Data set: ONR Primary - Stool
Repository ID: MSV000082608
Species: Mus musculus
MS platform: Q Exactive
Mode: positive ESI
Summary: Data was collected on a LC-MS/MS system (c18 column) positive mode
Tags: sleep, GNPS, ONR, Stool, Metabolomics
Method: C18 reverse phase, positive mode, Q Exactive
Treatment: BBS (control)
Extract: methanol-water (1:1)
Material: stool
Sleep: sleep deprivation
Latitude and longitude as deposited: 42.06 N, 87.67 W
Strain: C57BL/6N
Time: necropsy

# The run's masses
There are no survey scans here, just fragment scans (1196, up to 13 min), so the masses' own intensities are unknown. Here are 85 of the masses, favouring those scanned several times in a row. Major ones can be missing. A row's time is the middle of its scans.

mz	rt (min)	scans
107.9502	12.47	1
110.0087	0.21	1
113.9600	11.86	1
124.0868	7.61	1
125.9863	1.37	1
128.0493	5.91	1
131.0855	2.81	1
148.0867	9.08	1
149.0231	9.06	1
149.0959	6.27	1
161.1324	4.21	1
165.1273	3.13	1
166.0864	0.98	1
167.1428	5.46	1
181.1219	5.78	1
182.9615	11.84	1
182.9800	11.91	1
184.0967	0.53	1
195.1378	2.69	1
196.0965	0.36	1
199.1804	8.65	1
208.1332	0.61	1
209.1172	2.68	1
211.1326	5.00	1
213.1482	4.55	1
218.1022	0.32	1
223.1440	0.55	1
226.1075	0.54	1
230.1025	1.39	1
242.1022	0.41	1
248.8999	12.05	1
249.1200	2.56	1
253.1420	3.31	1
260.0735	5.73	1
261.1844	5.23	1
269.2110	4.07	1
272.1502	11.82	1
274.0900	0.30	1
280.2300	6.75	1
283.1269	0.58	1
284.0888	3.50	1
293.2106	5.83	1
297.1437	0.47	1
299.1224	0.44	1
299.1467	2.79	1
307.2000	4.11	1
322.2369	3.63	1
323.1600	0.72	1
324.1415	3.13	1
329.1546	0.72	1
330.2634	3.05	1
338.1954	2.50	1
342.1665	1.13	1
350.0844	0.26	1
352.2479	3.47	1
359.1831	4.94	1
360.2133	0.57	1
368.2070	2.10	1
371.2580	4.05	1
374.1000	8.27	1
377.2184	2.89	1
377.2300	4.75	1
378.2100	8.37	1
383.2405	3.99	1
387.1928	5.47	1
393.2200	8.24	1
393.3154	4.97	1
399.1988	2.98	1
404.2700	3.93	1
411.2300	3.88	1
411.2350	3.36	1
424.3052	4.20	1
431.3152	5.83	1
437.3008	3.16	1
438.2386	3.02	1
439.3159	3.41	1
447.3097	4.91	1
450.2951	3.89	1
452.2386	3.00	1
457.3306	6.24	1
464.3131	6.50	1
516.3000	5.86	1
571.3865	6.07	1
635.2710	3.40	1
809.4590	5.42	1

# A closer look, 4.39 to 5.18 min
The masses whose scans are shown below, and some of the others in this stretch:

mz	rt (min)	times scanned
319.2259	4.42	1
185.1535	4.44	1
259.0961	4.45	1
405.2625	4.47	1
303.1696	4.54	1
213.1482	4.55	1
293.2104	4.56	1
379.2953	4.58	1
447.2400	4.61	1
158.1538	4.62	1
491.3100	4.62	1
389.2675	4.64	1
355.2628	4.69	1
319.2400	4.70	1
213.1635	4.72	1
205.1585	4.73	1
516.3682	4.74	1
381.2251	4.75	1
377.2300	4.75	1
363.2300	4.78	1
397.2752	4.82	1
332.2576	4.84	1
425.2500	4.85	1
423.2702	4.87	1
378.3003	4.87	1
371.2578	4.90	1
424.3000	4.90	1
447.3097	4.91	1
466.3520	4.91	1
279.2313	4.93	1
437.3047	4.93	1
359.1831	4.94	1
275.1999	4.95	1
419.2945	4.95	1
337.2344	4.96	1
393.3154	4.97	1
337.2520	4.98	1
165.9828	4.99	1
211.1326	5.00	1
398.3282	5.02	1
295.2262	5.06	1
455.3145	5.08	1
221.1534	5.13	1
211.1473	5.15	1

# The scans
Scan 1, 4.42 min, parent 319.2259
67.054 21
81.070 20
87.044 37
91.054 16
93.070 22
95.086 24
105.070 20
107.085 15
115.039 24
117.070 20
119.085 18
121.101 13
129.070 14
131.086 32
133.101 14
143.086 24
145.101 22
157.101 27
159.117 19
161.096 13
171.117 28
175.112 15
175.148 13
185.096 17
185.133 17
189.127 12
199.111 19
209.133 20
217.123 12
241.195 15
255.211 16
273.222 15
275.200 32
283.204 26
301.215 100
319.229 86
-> [M+H-H2O]+ of PGB1 (C20H32O4); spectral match. CCCCCC(O)C=CC1=C(CCCCCCC(=O)O)C(=O)CC1.
Assigned peaks: 67.054 C5H7+ | 81.070 C6H9+ | 87.044 C4H7O2+ from *CCCC(=O)O | 91.054 C7H7+ | 93.070 C7H9+ | 95.086 C7H11+ | 105.070 C8H9+ | 107.085 C8H11+ | 115.039 C5H7O3+ | 117.070 C9H9+ | 119.085 C9H11+ | 121.101 C9H13+ | 129.070 C10H9+ | 131.086 C10H11+ | 133.101 C10H13+ | 143.086 C11H11+ | 145.101 C11H13+ | 157.101 C12H13+ | 159.117 C12H15+ | 171.117 C13H15+ | 175.112 C12H15O+ | 185.133 C14H17+ | 217.123 C14H17O2+ | 241.195 C18H25+ | 255.211 C19H27+ | 273.222 C19H29O+ | 275.200 C18H27O2+ | 283.204 C20H27O+ | 301.215 C20H29O2+ | 319.229 C20H31O3+ (precursor)

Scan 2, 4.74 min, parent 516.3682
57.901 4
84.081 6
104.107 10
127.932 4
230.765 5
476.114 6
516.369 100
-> Tentative composition C31H50NO5+. A better scan would help confirm this.

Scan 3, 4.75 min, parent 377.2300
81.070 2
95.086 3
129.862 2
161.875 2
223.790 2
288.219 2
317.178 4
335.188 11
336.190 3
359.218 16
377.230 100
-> Tentative composition C20H34NaO5+.

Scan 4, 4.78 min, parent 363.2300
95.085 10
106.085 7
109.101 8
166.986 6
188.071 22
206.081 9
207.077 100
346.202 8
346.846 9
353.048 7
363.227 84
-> Fragments with one fitting formula: 109.101 C8H13+, 95.085 C7H11+.

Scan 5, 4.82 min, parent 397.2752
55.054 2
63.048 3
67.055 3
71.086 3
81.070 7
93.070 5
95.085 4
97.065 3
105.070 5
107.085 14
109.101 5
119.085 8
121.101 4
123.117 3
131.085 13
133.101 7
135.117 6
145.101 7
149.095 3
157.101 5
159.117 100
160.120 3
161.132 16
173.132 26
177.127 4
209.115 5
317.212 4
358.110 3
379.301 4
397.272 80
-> Fragments with one fitting formula: 173.132 C13H17+, 161.132 C12H17+, 159.117 C12H15+, 145.101 C11H13+, 135.117 C10H15+, 133.101 C10H13+, 131.085 C10H11+, 119.085 C9H11+, 109.101 C8H13+, 107.085 C8H11+, 93.070 C7H9+, 81.070 C6H9+. Tentative formulas, best first: C23H41O3S+, score 0.09.

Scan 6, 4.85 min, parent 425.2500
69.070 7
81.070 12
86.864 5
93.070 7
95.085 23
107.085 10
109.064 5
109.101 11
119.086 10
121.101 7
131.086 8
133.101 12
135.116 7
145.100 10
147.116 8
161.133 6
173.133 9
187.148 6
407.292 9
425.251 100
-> Tentative composition C21H38NaO7+. This ion alone may not settle the call.
Assigned peaks: 69.070 C5H9+ | 81.070 C6H9+ | 93.070 C7H9+ | 95.085 C7H11+ | 107.085 C8H11+ | 109.064 C7H9O+ | 109.101 C8H13+ | 119.086 C9H11+ | 121.101 C9H13+ | 131.086 C10H11+ | 133.101 C10H13+ | 135.116 C10H15+ | 145.100 C11H13+ | 147.116 C11H15+ | 161.133 C12H17+ | 173.133 C13H17+ | 187.148 C14H19+ | 425.251 C21H38NaO7+ (precursor)

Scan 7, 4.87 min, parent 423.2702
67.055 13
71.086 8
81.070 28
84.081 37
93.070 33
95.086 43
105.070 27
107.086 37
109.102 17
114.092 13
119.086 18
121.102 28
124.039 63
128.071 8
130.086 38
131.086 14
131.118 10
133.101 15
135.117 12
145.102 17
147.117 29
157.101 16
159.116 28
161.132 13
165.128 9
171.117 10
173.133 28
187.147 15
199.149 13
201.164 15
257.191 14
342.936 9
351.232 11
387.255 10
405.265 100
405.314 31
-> Fragments with one fitting formula: 173.133 C13H17+, 171.117 C13H15+, 161.132 C12H17+, 159.116 C12H15+, 157.101 C12H13+, 147.117 C11H15+, 135.117 C10H15+, 133.101 C10H13+, 131.118 C6H15N2O+, 131.086 C10H11+, 130.086 C6H12NO2+, 128.071 C6H10NO2+, 124.039 C6H6NO2+, 119.086 C9H11+, 114.092 C6H12NO+, 109.102 C8H13+, 107.086 C8H11+, 105.070 C8H9+, 95.086 C7H11+, 93.070 C7H9+, 84.081 C5H10N+, 81.070 C6H9+, 71.086 C5H11+, 67.055 C5H7+. Possible markers: 84.081 (lysine or pipecolate immonium).

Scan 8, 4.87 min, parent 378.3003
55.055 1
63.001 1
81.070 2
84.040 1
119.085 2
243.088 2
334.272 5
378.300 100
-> The ion is C23H40NO3+.

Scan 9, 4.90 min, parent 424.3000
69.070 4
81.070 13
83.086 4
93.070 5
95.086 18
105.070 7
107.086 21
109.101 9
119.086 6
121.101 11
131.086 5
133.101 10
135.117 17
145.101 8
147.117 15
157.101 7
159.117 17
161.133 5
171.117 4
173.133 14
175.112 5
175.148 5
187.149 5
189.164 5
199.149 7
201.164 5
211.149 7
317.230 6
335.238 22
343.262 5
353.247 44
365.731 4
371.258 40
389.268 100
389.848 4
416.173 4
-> Fragments with one fitting formula: 161.133 C12H17+, 159.117 C12H15+, 157.101 C12H13+, 147.117 C11H15+, 145.101 C11H13+, 135.117 C10H15+, 133.101 C10H13+, 131.086 C10H11+, 121.101 C9H13+, 119.086 C9H11+, 109.101 C8H13+, 107.086 C8H11+, 105.070 C8H9+, 95.086 C7H11+, 93.070 C7H9+, 81.070 C6H9+.

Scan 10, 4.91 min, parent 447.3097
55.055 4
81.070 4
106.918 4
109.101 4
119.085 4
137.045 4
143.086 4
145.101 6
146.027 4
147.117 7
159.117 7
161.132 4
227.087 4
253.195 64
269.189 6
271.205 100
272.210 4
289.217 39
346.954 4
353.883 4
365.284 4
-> C27H43O5+; most likely C27H42O5 as [M+H]+. No structure assigned.
Assigned peaks: 109.101 C8H13+ | 145.101 C11H13+ | 147.117 C11H15+ | 159.117 C12H15+ | 253.195 C19H25+ | 271.205 C19H27O+ | 289.217 C19H29O2+

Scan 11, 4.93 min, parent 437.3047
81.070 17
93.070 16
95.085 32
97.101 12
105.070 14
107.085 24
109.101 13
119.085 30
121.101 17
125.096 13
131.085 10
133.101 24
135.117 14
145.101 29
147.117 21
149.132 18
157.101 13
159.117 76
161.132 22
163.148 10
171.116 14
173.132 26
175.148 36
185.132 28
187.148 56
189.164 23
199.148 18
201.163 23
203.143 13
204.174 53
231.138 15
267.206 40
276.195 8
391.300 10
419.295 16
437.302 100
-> Tentative composition C29H41O3+. This ion alone may not settle the call.
Assigned peaks: 81.070 C6H9+ | 93.070 C7H9+ | 95.085 C7H11+ | 97.101 C7H13+ | 105.070 C8H9+ | 107.085 C8H11+ | 109.101 C8H13+ | 119.085 C9H11+ | 121.101 C9H13+ | 125.096 C8H13O+ | 131.085 C10H11+ | 133.101 C10H13+ | 135.117 C10H15+ | 145.101 C11H13+ | 147.117 C11H15+ | 149.132 C11H17+ | 157.101 C12H13+ | 159.117 C12H15+ | 161.132 C12H17+ | 163.148 C12H19+ | 171.116 C13H15+ | 173.132 C13H17+ | 175.148 C13H19+ | 185.132 C14H17+ | 187.148 C14H19+ | 189.164 C14H21+ | 199.148 C15H19+ | 201.163 C15H21+ | 203.143 C14H19O+ | 231.138 C15H19O2+ | 391.300 C28H39O+ | 419.295 C29H39O2+ | 437.302 C29H41O3+ (precursor)

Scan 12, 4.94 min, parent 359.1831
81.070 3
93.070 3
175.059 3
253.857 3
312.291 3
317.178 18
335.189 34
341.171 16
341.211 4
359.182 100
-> Tentative composition C19H28NaO5+.

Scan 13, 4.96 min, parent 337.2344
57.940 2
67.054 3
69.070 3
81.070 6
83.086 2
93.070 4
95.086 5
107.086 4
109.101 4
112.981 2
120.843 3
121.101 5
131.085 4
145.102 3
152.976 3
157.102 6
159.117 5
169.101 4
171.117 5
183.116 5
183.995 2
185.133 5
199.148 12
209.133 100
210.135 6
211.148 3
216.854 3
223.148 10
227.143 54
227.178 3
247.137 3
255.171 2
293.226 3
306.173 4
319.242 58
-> Fragments with one fitting formula: 81.070 C6H9+.

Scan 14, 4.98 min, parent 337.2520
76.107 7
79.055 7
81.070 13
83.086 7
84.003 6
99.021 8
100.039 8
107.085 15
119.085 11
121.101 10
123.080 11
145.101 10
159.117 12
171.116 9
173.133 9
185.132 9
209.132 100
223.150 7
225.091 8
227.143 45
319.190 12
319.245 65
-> Tentative composition C24H33O+. May be an in-source fragment.
Assigned peaks: 79.055 C6H7+ | 81.070 C6H9+ | 83.086 C6H11+ | 107.085 C8H11+ | 119.085 C9H11+ | 121.101 C9H13+ | 123.080 C8H11O+ | 145.101 C11H13+ | 159.117 C12H15+ | 171.116 C13H15+ | 173.133 C13H17+ | 185.132 C14H17+ | 209.132 C16H17+ | 227.143 C16H19O+

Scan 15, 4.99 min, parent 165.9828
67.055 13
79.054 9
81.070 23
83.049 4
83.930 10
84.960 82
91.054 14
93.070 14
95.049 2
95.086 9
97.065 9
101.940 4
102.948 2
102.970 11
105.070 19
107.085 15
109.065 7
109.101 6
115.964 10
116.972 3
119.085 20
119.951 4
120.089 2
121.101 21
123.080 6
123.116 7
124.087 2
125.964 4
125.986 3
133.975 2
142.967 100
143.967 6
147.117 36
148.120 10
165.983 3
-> Likely inorganic or metal-containing ion. A better scan would help confirm this.

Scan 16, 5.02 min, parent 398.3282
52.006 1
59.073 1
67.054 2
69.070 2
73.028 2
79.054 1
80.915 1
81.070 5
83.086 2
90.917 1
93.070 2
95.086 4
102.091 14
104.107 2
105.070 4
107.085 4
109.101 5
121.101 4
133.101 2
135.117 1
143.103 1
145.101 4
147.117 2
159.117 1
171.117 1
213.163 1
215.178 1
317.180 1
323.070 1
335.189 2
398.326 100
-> Tentative composition C23H44NO4+.
Assigned peaks: 67.054 C5H7+ | 69.070 C5H9+ | 73.028 C3H5O2+ | 79.054 C6H7+ | 81.070 C6H9+ | 83.086 C6H11+ | 93.070 C7H9+ | 95.086 C7H11+ | 102.091 C5H12NO+ | 104.107 C5H14NO+ | 105.070 C8H9+ | 107.085 C8H11+ | 109.101 C8H13+ | 121.101 C9H13+ | 133.101 C10H13+ | 135.117 C10H15+ | 145.101 C11H13+ | 147.117 C11H15+ | 159.117 C12H15+ | 171.117 C13H15+ | 213.163 C16H21+ | 398.326 C23H44NO4+ (precursor)

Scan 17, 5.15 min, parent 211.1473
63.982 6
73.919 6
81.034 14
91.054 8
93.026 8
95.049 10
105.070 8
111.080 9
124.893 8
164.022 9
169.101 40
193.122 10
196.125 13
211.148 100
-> The ion is C16H19+. A better scan would help confirm this.

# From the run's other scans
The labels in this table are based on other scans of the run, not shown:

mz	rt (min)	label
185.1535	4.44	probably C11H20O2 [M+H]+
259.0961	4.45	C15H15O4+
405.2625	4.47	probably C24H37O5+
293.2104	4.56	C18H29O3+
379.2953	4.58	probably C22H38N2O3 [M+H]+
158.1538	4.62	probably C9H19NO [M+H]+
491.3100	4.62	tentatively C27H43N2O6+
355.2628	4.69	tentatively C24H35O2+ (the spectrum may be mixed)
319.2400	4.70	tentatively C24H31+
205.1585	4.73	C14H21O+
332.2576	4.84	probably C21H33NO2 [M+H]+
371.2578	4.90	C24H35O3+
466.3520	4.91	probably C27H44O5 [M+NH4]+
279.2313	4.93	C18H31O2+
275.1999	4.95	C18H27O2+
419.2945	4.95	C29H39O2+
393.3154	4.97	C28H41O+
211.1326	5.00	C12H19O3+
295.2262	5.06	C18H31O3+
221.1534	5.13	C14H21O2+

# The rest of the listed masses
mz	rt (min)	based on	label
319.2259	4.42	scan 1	putatively PGB1, C20H32O4 [M+H-H2O]+
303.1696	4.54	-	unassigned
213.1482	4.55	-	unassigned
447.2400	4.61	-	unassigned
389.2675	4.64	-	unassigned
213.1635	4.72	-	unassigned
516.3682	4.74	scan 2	tentatively C31H50NO5+
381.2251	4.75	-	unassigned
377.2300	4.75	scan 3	tentatively C20H34NaO5+
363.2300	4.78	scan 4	unassigned
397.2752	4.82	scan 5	unassigned
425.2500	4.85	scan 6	tentatively C21H38NaO7+
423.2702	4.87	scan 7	unassigned
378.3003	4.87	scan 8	probably C23H40NO3+
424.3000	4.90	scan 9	unassigned
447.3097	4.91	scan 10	probably C27H42O5 [M+H]+
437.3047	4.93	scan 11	tentatively C29H41O3+
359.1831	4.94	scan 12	tentatively C19H28NaO5+
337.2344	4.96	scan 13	unassigned
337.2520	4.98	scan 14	tentatively C24H33O+
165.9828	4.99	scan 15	probably an inorganic or metal-containing ion
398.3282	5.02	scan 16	tentatively C23H44NO4+
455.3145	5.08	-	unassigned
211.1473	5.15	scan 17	probably C16H19+